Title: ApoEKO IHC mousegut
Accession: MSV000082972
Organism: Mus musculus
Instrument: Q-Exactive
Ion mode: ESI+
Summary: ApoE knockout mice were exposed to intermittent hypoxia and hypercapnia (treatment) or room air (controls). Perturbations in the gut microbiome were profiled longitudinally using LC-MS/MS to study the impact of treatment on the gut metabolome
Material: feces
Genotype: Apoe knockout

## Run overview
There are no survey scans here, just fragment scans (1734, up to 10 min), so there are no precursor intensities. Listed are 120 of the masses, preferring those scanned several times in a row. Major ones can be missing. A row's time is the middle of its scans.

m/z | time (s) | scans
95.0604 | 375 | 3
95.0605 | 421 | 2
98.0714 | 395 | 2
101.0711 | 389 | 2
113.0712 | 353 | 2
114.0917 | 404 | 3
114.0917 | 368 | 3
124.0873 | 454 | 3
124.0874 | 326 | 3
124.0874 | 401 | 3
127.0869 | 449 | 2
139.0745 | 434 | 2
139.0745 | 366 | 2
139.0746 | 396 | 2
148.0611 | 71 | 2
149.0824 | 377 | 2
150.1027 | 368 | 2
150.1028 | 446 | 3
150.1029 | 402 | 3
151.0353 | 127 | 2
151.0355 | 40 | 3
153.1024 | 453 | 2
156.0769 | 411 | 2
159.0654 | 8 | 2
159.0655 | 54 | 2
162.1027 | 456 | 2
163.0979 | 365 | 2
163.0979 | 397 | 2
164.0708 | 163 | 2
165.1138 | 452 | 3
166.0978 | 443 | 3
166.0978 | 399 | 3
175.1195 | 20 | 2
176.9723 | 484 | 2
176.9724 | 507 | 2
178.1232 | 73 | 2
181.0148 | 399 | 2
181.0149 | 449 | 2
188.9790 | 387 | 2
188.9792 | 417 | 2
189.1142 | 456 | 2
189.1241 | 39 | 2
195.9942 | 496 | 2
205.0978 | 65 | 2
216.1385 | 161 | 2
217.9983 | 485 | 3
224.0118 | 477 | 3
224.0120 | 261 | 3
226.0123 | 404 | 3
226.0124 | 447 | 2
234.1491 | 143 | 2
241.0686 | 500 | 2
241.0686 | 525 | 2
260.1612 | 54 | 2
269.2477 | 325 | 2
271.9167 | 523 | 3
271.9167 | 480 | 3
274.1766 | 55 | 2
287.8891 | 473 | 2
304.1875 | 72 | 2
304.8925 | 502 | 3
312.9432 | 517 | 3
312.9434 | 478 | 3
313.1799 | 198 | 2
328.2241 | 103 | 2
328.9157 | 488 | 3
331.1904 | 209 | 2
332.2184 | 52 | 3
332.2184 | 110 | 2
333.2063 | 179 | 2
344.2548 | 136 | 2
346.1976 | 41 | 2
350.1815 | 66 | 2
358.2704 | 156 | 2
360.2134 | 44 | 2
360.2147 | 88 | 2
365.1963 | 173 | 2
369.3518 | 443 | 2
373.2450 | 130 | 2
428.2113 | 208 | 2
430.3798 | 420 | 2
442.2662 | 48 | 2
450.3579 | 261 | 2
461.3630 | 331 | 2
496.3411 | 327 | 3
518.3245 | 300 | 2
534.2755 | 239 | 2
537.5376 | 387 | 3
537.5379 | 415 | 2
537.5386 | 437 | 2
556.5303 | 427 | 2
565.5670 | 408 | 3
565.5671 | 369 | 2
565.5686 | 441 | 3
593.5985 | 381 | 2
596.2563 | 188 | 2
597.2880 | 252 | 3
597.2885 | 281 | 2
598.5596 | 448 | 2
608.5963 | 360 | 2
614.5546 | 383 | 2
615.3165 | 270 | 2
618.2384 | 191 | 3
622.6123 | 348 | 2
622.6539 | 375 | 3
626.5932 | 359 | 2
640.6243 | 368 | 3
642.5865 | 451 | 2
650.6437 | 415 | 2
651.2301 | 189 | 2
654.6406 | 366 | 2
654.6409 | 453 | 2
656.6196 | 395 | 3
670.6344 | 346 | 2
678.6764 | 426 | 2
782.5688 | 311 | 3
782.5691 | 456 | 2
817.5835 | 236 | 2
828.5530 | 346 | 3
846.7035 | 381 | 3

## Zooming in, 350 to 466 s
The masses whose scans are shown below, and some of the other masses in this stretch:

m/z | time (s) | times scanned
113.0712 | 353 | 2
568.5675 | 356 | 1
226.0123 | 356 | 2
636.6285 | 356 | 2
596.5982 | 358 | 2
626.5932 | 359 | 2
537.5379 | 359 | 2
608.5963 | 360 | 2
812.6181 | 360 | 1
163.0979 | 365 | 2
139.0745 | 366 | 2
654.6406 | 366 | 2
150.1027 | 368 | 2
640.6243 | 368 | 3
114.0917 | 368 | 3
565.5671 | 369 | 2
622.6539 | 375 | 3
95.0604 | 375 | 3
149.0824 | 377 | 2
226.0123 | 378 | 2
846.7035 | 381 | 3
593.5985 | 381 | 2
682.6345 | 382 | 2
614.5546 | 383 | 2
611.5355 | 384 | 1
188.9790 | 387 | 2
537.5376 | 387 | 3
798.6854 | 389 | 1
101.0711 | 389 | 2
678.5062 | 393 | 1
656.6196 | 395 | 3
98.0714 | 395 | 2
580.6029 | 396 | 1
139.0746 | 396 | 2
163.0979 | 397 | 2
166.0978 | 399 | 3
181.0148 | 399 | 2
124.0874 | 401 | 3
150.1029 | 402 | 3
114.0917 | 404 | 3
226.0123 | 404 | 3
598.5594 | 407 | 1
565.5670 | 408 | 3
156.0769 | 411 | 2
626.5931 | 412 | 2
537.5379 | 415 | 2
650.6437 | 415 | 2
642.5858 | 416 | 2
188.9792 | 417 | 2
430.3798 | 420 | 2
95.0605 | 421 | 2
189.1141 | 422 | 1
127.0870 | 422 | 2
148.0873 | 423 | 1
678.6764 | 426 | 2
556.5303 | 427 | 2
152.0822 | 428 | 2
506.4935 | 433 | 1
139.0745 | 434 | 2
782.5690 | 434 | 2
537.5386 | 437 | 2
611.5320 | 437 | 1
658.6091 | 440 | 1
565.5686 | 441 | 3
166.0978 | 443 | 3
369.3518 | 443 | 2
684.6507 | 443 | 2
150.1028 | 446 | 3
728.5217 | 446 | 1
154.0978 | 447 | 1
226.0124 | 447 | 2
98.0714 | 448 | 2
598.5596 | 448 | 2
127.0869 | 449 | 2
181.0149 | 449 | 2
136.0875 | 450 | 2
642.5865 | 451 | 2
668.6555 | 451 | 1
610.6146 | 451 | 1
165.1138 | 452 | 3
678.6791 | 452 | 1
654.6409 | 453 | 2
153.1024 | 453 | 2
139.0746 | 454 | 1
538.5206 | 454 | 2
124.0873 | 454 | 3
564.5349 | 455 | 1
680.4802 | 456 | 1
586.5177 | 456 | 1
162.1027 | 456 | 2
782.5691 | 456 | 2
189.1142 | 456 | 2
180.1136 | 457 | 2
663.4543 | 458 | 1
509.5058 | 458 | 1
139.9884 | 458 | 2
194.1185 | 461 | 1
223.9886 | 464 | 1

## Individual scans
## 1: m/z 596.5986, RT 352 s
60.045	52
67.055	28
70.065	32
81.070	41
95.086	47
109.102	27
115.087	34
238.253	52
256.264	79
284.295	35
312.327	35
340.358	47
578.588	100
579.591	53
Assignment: C38H78NO3+; most likely C38H77NO3 as [M+H]+. No structure assigned. Confidence 1.00. Likely class: Sphingolipids.
Fragment ions:
578.588 C38H76NO2+ loss of H2O
340.358 C22H46NO+
312.327 C20H42NO+
284.295 C18H38NO+
256.264 C16H34NO+
238.253 C16H32N+
109.102 C8H13+
95.086 C7H11+
81.070 C6H9+
70.065 C4H8N+
67.055 C5H7+
60.045 C2H6NO+

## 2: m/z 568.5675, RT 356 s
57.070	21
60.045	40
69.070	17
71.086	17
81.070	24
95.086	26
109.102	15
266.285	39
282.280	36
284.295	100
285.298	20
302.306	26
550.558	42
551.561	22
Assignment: Probably Cer 36:0;O2, C36H73NO3, as [M+H]+. Confidence 0.79.
Fragment ions:
550.558 C36H72NO2+ loss of H2O
302.306 C18H40NO2+
284.295 C18H38NO+
282.280 C18H36NO+
266.285 C18H36N+
109.102 C8H13+
95.086 C7H11+
81.070 C6H9+
71.086 C5H11+
69.070 C5H9+
60.045 C2H6NO+
57.070 C4H9+

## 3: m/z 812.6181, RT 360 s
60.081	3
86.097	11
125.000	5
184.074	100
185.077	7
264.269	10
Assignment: Level 3: PC 38:3 | C46H86NO8P | [M+H]+.
Fragment ions:
264.269 C18H34N+
184.074 C5H15NO4P+
125.000 C2H6O4P+
86.097 C5H12N+

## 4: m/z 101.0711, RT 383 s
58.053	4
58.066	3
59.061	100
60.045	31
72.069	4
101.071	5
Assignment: The ion is C4H9N2O+. Confidence 1.00.
Fragment ions:
101.071 precursor
60.045 C2H6NO+ loss of C2H3N
59.061 C2H7N2+ loss of C2H2O

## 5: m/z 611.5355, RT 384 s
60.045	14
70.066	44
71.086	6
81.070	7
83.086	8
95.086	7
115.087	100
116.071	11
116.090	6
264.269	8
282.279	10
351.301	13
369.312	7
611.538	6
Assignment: Tentatively 5-amino-2-(9-tridecanoyloxyoctadecanoylamino)pentanoic acid, CCCCCCCCCCCCC(=O)OC(CCCCCCCCC)CCCCCCCC(=O)NC(CCCN)C(=O)O or a related isomer (C36H70N2O5, [M+H]+). Confidence 0.52. Likely class: Carboxylic acids and derivatives.
Fragment ions:
611.538 precursor
369.312 C21H41N2O3+
351.301 C21H39N2O2+
282.279 C18H36NO+
264.269 C18H34N+
116.071 C5H10NO2+
115.087 C5H11N2O+
95.086 C7H11+
83.086 C6H11+
81.070 C6H9+
71.086 C5H11+
70.066 C4H8N+
60.045 C2H6NO+

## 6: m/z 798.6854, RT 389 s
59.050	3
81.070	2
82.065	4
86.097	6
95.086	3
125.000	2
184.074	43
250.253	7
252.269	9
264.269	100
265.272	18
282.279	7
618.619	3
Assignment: Level 3: HexCer 18:1;O2/23:0 | C47H91NO8 | [M+H]+.
Fragment ions:
282.279 C18H36NO+
264.269 C18H34N+
252.269 C17H34N+
250.253 C17H32N+
82.065 C5H8N+

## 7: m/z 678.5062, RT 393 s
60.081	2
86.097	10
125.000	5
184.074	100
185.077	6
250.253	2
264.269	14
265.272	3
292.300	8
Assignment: phosphatidylcholine; PC 28:0; C36H72NO8P; [M+H]+.
Fragment ions:
292.300 C20H38N+
264.269 C18H34N+
184.074 C5H15NO4P+
125.000 C2H6O4P+
86.097 C5H12N+

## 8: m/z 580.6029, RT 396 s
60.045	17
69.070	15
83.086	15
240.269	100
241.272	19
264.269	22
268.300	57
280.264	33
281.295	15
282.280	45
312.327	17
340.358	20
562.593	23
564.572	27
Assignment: C38H78NO2+; most likely C38H77NO2 as [M+H]+. No structure assigned. Confidence 0.79.
Fragment ions:
564.572 C37H74NO2+ loss of CH4
562.593 C38H76NO+ loss of H2O
340.358 C22H46NO+
312.327 C20H42NO+
282.280 C18H36NO+
280.264 C18H34NO+
268.300 C18H38N+
264.269 C18H34N+
240.269 C16H34N+
83.086 C6H11+
69.070 C5H9+
60.045 C2H6NO+
Possible structures for C38H77NO2 [M+H]+ (probability):
N-[(2S,3R)-3-hydroxyoctadecan-2-yl]icosanamide, CCCCCCCCCCCCCCCCCCCC(=O)NC(C)C(O)CCCCCCCCCCCCCCC (7%)
CCCCCCCCCCCCCCCCCCCCCC(=O)NC(C)C(O)CCCCCCCCCCCCC (in silico) (5%)
CCCCCCCCCCCCCCCCCCCCCC(=O)NC(O)CCCCCCCCCCCCCCC (in silico) (4%)
none of these (84%)

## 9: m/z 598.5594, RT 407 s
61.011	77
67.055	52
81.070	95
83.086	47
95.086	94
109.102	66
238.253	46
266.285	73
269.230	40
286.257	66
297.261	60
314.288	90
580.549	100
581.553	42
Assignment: Tentative composition C37H76NO2S+. Confidence 0.62.
Fragment ions:
580.549 C37H74NOS+ loss of H2O
314.288 C19H40NS+
297.261 C19H37S+
286.257 C17H36NS+
269.230 C17H33S+
266.285 C18H36N+
238.253 C16H32N+
109.102 C8H13+
95.086 C7H11+
83.086 C6H11+
81.070 C6H9+
67.055 C5H7+
61.011 C2H5S+

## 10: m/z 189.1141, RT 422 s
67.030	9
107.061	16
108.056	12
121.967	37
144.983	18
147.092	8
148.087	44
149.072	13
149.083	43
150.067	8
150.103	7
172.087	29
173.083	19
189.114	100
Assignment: Tentative composition C10H13N4+. This ion alone may not settle the call. Confidence 0.84.
Fragment ions:
189.114 precursor
173.083 C9H9N4+ loss of CH4
172.087 C10H10N3+ loss of NH3
150.103 C8H12N3+ loss of C2HN
149.083 C7H9N4+ loss of C3H4
148.087 C8H10N3+ loss of C2H3N
147.092 C9H11N2+ loss of CH2N2
108.056 C5H6N3+ loss of C5H7N
107.061 C6H7N2+ loss of C4H6N2
67.030 C3H3N2+

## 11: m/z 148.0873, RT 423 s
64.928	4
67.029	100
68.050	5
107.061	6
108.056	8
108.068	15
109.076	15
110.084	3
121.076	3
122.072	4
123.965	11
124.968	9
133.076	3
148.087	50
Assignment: The ion is C8H10N3+. Confidence 0.92.
Fragment ions:
148.087 precursor
122.072 C6H8N3+ loss of C2H2
109.076 C6H9N2+ loss of C2HN
108.068 C6H8N2+•
108.056 C5H6N3+ loss of C3H4
107.061 C6H7N2+ loss of C2H3N
68.050 C4H6N+ loss of C4H4N2
67.029 C3H3N2+ loss of C5H7N

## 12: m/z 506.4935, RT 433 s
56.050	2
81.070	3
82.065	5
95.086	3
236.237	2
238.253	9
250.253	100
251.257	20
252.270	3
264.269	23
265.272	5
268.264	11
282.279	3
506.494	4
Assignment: The ion is C33H64NO2+. Confidence 1.00. Likely class: Sphingolipids.
Fragment ions:
506.494 precursor
268.264 C17H34NO+
264.269 C18H34N+
250.253 C17H32N+
238.253 C16H32N+
82.065 C5H8N+

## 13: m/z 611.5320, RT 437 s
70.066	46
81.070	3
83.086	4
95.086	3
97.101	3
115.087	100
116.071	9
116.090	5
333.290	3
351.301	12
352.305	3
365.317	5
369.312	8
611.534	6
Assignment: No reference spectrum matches. No confident formula. Low-mass fragments fit 116.071 C5H10NO2+, 115.087 C5H11N2O+, 70.066 C4H8N+. Often a marker: 70.066 (proline immonium); isomers are possible.

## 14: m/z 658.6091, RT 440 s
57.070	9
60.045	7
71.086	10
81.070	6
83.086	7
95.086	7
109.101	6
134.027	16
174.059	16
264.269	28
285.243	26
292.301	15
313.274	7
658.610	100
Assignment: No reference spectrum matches. No confident formula. Low-mass fragments fit 109.101 C8H13+, 95.086 C7H11+, 83.086 C6H11+, 81.070 C6H9+, 71.086 C5H11+, 60.045 C2H6NO+, 57.070 C4H9+.

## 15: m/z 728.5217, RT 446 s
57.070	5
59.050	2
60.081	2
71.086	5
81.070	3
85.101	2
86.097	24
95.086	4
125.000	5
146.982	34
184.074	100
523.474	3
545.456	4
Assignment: Tentative composition C38H76NNaO8P+. Confidence 0.87.
Fragment ions:
146.982 C2H5NaO4P+
86.097 C5H12N+
71.086 C5H11+
57.070 C4H9+

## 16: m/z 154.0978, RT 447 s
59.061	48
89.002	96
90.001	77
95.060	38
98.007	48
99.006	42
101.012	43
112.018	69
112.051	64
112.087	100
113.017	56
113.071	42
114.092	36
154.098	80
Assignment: The ion is C7H12N3O+. Confidence 0.92.
Fragment ions:
154.098 precursor
114.092 C6H12NO+ loss of CN2
113.071 C5H9N2O+ loss of C2H3N
112.087 C5H10N3+ loss of C2H2O
112.051 C4H6N3O+ loss of C3H6
95.060 C5H7N2+ loss of C2H5NO
59.061 C2H7N2+ loss of C5H5NO

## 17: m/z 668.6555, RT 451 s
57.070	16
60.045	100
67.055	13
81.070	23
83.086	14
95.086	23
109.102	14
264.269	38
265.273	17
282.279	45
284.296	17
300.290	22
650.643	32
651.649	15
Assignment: Probably Cer 42:0;O3, C42H85NO4, as [M+H]+. Confidence 0.72.
Fragment ions:
300.290 C18H38NO2+
284.296 C18H38NO+
282.279 C18H36NO+
264.269 C18H34N+
109.102 C8H13+
95.086 C7H11+
83.086 C6H11+
81.070 C6H9+
67.055 C5H7+
60.045 C2H6NO+
57.070 C4H9+

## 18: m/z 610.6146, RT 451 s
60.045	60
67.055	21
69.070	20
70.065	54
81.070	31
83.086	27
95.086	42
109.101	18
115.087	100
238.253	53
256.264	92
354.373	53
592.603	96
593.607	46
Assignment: The ion is C39H80NO3+. Confidence 0.95.
Fragment ions:
592.603 C39H78NO2+ loss of H2O
354.373 C23H48NO+
256.264 C16H34NO+
238.253 C16H32N+
109.101 C8H13+
95.086 C7H11+
83.086 C6H11+
81.070 C6H9+
70.065 C4H8N+
69.070 C5H9+
67.055 C5H7+
60.045 C2H6NO+

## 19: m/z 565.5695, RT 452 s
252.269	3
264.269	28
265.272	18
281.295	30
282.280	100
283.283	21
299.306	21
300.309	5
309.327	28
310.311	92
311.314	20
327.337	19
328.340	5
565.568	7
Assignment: [M+H]+ of C36H72N2O2; probably N-[2-(hexadecanoylamino)ethyl]octadecanamide, CCCCCCCCCCCCCCCCCC(=O)NCCNC(=O)CCCCCCCCCCCCCCC or a near isomer. Confidence 0.72.
Fragment ions:
565.568 precursor
327.337 C20H43N2O+
310.311 C20H40NO+
309.327 C20H41N2+
299.306 C18H39N2O+
282.280 C18H36NO+
281.295 C18H37N2+
264.269 C18H34N+

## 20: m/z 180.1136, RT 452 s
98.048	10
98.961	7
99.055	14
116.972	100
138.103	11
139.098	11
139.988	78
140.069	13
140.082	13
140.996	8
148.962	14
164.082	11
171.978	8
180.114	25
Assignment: The ion is C9H14N3O+. A better scan would help confirm this. Much of the strong signal is not assigned to this ion.

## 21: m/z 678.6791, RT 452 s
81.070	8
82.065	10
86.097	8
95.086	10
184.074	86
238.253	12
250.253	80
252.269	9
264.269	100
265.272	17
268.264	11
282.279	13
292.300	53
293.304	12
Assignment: Cer 44:1;O2, C44H87NO3, [M+H]+; ceramide by its class-specific fragments. Only the total of carbons and double bonds is known.
Fragment ions:
292.300 C20H38N+
282.279 C18H36NO+
268.264 C17H34NO+
264.269 C18H34N+
252.269 C17H34N+
250.253 C17H32N+
238.253 C16H32N+
95.086 C7H11+
82.065 C5H8N+
81.070 C6H9+

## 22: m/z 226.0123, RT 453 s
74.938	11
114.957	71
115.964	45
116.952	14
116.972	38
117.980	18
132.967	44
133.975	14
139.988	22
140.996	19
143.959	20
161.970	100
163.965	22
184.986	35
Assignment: Reads as inorganic or metal-containing ion. Confidence 0.80.

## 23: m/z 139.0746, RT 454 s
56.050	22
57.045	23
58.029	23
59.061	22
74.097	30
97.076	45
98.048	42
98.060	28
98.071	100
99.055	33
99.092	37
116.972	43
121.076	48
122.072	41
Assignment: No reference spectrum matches. No confident formula. Low-mass fragments fit 122.072 C6H8N3+, 99.055 C4H7N2O+, 98.071 C4H8N3+, 98.060 C5H8NO+, 97.076 C5H9N2+, 74.097 C4H12N+, 59.061 C2H7N2+.

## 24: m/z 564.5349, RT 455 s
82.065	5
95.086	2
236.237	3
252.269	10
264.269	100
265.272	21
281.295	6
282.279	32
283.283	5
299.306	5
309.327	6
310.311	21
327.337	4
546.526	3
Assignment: Cer 18:1;O2/18:1, C36H69NO3, [M+H]+; ceramide by its class-specific fragments.
Fragment ions:
310.311 C20H40NO+
282.279 C18H36NO+
264.269 C18H34N+
252.269 C17H34N+
82.065 C5H8N+

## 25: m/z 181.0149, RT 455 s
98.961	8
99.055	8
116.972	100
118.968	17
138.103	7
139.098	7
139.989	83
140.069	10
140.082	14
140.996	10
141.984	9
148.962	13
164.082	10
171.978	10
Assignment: Reads as nickel adduct ion (NiC6H9N3+). Confidence 0.54.

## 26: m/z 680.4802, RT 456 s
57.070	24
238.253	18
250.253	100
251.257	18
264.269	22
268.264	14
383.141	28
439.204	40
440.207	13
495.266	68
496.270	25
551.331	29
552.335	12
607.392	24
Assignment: Tentative composition C42H67NO4P+. This ion alone may not settle the call. Confidence 0.87.
Fragment ions:
607.392 C38H56O4P+ loss of C4H11N
551.331 C34H48O4P+
495.266 C30H40O4P+
439.204 C26H32O4P+
383.141 C22H24O4P+
268.264 C17H34NO+
264.269 C18H34N+
250.253 C17H32N+
238.253 C16H32N+
57.070 C4H9+

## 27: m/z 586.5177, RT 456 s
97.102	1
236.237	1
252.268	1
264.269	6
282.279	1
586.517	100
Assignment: Elutes with scan 24, and together they fit one molecule, C36H69NO3, as [M+H]+ there and [M+Na]+ here. Without that clue: C38H68NO3+; most likely C38H67NO3 as [M+H]+. No structure assigned. A better scan would help confirm this. Confidence 0.78.
Fragment ions:
586.517 precursor
282.279 C18H36NO+
264.269 C18H34N+
252.268 C17H34N+
97.102 C7H13+

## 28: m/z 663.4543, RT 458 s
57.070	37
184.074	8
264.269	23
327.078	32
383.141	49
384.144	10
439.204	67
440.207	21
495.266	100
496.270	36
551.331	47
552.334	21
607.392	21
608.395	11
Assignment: Tentative: Tris(2,4-di-tert-butylphenyl)phosphate (C42H63O4P, [M+H]+), CC(C)(C)c1ccc(OP(=O)(Oc2ccc(C(C)(C)C)cc2C(C)(C)C)Oc2ccc(C(C)(C)C)cc2C(C)(C)C)c(C(C)(C)C)c1, or a close isomer.
Fragment ions:
607.392 C38H56O4P+ loss of C4H8
551.331 C34H48O4P+
495.266 C30H40O4P+
439.204 C26H32O4P+
383.141 C22H24O4P+
327.078 C18H16O4P+

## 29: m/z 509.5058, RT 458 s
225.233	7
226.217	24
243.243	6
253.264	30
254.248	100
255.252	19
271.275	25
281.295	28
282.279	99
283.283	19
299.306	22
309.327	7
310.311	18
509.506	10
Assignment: Tentatively N-[2-(tetradecanoylamino)ethyl]hexadecanamide, CCCCCCCCCCCCCCCC(=O)NCCNC(=O)CCCCCCCCCCCCC or a related isomer (C32H64N2O2, [M+H]+). Confidence 0.60.
Fragment ions:
509.506 precursor
310.311 C20H40NO+
309.327 C20H41N2+
299.306 C18H39N2O+
282.279 C18H36NO+
281.295 C18H37N2+
271.275 C16H35N2O+
254.248 C16H32NO+
253.264 C16H33N2+
243.243 C14H31N2O+
226.217 C14H28NO+
225.233 C14H29N2+

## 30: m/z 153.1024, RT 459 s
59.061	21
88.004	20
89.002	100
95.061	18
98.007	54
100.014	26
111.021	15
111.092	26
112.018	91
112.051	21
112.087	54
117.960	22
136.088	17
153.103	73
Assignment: Tentative composition C8H13N2O+. A better scan would help confirm this. Much of the strong signal is not assigned to this ion.

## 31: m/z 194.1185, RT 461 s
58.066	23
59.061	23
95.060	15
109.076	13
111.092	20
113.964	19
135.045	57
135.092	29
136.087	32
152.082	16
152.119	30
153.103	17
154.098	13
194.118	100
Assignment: Tentative composition C11H16NO2+. A better scan would help confirm this.

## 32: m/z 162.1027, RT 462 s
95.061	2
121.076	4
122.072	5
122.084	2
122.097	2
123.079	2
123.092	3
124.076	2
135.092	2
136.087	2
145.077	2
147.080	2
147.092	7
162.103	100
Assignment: Tentative composition C9H12N3+. Confidence 0.69.
Fragment ions:
162.103 precursor
147.080 C8H9N3+•
145.077 C9H9N2+ loss of NH3
136.087 C7H10N3+ loss of C2H2
135.092 C8H11N2+ loss of HCN
123.092 C7H11N2+ loss of C2HN
123.079 C6H9N3+•
122.097 C8H12N+ loss of CN2
122.084 C7H10N2+•
122.072 C6H8N3+ loss of C3H4
121.076 C7H9N2+ loss of C2H3N
95.061 C5H7N2+ loss of C4H5N

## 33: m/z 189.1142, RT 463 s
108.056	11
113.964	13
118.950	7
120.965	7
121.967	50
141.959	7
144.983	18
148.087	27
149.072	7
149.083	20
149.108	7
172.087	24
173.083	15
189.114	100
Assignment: The ion is C10H13N4+. A better scan would help confirm this.

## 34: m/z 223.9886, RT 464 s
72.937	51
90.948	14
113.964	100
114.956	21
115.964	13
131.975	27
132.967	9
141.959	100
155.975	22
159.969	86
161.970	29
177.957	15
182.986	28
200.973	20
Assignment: Reads as inorganic or metal-containing ion. Confidence 0.80.

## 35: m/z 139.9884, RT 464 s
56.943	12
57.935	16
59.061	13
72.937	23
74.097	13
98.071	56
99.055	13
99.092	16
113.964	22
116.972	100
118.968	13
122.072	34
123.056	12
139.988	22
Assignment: Reads as inorganic or metal-containing ion. A better scan would help confirm this. Confidence 0.78.

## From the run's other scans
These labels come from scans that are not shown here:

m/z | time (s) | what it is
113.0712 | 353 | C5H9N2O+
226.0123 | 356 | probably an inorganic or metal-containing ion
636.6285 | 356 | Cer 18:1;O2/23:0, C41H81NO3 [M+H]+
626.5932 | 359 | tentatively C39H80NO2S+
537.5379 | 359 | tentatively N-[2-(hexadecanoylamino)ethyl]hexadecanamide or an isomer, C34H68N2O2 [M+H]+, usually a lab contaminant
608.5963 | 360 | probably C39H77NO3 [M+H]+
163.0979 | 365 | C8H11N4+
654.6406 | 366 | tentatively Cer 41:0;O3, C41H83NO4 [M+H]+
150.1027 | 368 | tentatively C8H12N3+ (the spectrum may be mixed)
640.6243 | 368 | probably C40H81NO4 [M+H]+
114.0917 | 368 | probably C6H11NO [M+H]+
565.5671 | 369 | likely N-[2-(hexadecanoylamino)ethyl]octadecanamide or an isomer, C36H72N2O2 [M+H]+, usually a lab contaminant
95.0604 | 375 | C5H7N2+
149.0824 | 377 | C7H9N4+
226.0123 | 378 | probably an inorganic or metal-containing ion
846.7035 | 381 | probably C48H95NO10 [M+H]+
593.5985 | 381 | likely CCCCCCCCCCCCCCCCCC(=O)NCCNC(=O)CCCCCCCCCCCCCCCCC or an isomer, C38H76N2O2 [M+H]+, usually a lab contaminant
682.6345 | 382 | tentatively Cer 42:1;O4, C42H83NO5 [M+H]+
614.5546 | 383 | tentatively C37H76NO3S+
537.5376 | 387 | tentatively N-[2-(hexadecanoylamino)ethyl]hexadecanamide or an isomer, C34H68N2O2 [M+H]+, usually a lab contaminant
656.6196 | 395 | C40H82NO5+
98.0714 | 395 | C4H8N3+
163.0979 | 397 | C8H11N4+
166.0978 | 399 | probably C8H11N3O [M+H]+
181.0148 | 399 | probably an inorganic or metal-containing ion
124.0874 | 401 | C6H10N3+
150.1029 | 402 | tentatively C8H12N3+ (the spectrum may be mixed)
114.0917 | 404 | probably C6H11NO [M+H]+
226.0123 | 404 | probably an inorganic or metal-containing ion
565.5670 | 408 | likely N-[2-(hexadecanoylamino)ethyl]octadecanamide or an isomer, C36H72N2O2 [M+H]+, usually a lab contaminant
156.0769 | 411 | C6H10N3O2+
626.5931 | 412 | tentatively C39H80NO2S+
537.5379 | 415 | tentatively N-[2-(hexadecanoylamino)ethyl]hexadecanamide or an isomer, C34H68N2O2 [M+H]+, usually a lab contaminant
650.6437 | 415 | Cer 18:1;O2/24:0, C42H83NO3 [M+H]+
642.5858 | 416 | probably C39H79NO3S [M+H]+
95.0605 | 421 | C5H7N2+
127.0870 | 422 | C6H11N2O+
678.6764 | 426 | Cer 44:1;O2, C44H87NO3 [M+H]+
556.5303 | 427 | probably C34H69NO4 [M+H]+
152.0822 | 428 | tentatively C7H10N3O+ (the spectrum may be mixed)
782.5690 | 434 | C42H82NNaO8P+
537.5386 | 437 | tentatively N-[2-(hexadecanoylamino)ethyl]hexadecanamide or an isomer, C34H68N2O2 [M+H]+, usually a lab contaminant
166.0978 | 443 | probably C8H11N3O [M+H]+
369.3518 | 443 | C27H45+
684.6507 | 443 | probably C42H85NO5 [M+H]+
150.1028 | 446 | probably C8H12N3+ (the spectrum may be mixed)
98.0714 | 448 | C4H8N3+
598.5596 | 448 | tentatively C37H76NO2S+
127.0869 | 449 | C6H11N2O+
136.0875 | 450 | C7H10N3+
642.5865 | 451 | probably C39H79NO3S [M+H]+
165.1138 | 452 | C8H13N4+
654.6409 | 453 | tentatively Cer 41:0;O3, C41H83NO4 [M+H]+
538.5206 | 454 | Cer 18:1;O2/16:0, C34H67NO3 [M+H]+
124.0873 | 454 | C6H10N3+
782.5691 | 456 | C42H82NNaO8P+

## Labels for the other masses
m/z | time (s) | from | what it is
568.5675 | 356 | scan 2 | likely Cer 36:0;O2, C36H73NO3 [M+H]+
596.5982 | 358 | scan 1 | probably C38H77NO3 [M+H]+
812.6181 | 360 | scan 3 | PC 38:3, C46H86NO8P [M+H]+
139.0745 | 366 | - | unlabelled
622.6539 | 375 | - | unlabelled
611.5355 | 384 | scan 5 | tentatively 5-amino-2-(9-tridecanoyloxyoctadecanoylamino)pentanoic acid or an isomer, C36H70N2O5 [M+H]+
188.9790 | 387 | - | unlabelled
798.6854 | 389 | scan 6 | HexCer 18:1;O2/23:0, C47H91NO8 [M+H]+
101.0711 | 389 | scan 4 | C4H9N2O+
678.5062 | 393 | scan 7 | PC 28:0, C36H72NO8P [M+H]+
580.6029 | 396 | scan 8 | probably C38H77NO2 [M+H]+
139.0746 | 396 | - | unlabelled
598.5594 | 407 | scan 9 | tentatively C37H76NO2S+
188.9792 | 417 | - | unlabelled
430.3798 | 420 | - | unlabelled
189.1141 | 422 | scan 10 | tentatively C10H13N4+
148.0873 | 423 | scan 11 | C8H10N3+
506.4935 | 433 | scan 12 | C33H64NO2+
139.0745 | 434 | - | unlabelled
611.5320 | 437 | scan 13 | unlabelled
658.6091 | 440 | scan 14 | unlabelled
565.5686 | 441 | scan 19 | likely N-[2-(hexadecanoylamino)ethyl]octadecanamide or an isomer, C36H72N2O2 [M+H]+, usually a lab contaminant
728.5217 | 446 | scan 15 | tentatively C38H76NNaO8P+
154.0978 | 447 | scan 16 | C7H12N3O+
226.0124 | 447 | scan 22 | probably an inorganic or metal-containing ion
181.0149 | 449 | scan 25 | probably a nickel adduct ion
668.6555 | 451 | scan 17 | likely Cer 42:0;O3, C42H85NO4 [M+H]+
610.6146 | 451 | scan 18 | C39H80NO3+
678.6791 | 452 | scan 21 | Cer 44:1;O2, C44H87NO3 [M+H]+
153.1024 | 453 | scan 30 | tentatively C8H13N2O+ (the spectrum may be mixed)
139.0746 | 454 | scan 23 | unlabelled
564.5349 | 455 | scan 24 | Cer 18:1;O2/18:1, C36H69NO3 [M+H]+
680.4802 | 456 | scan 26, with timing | probably [M+NH4]+ of the molecule that gives 663.4543 (tentatively Tris(2,4-di-tert-butylphenyl)phosphate or an isomer), usually a lab contaminant
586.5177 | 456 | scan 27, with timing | probably C38H67NO3 [M+H]+, though it may just be [M+Na]+ of the molecule that gives 564.5349 (Cer 18:1;O2/18:1)
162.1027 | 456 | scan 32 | tentatively C9H12N3+
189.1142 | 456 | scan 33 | probably C10H13N4+
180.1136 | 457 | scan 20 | probably C9H14N3O+ (the spectrum may be mixed)
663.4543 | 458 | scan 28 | tentatively Tris(2,4-di-tert-butylphenyl)phosphate or an isomer, C42H63O4P [M+H]+, usually a lab contaminant
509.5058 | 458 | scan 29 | tentatively N-[2-(tetradecanoylamino)ethyl]hexadecanamide or an isomer, C32H64N2O2 [M+H]+, usually a lab contaminant
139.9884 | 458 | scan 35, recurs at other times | probably an inorganic or metal-containing ion (perhaps background, or a peak's tail)
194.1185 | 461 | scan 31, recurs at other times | tentatively C11H16NO2+ (perhaps background, or a peak's tail)
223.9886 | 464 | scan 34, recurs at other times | probably an inorganic or metal-containing ion (perhaps background, or a peak's tail)

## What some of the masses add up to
- At 458 s, 2 masses probably come from one molecule, tentatively Tris(2,4-di-tert-butylphenyl)phosphate or an isomer (C42H63O4P), usually a lab contaminant: 663.4543 [M+H]+ and 680.4802 [M+NH4]+.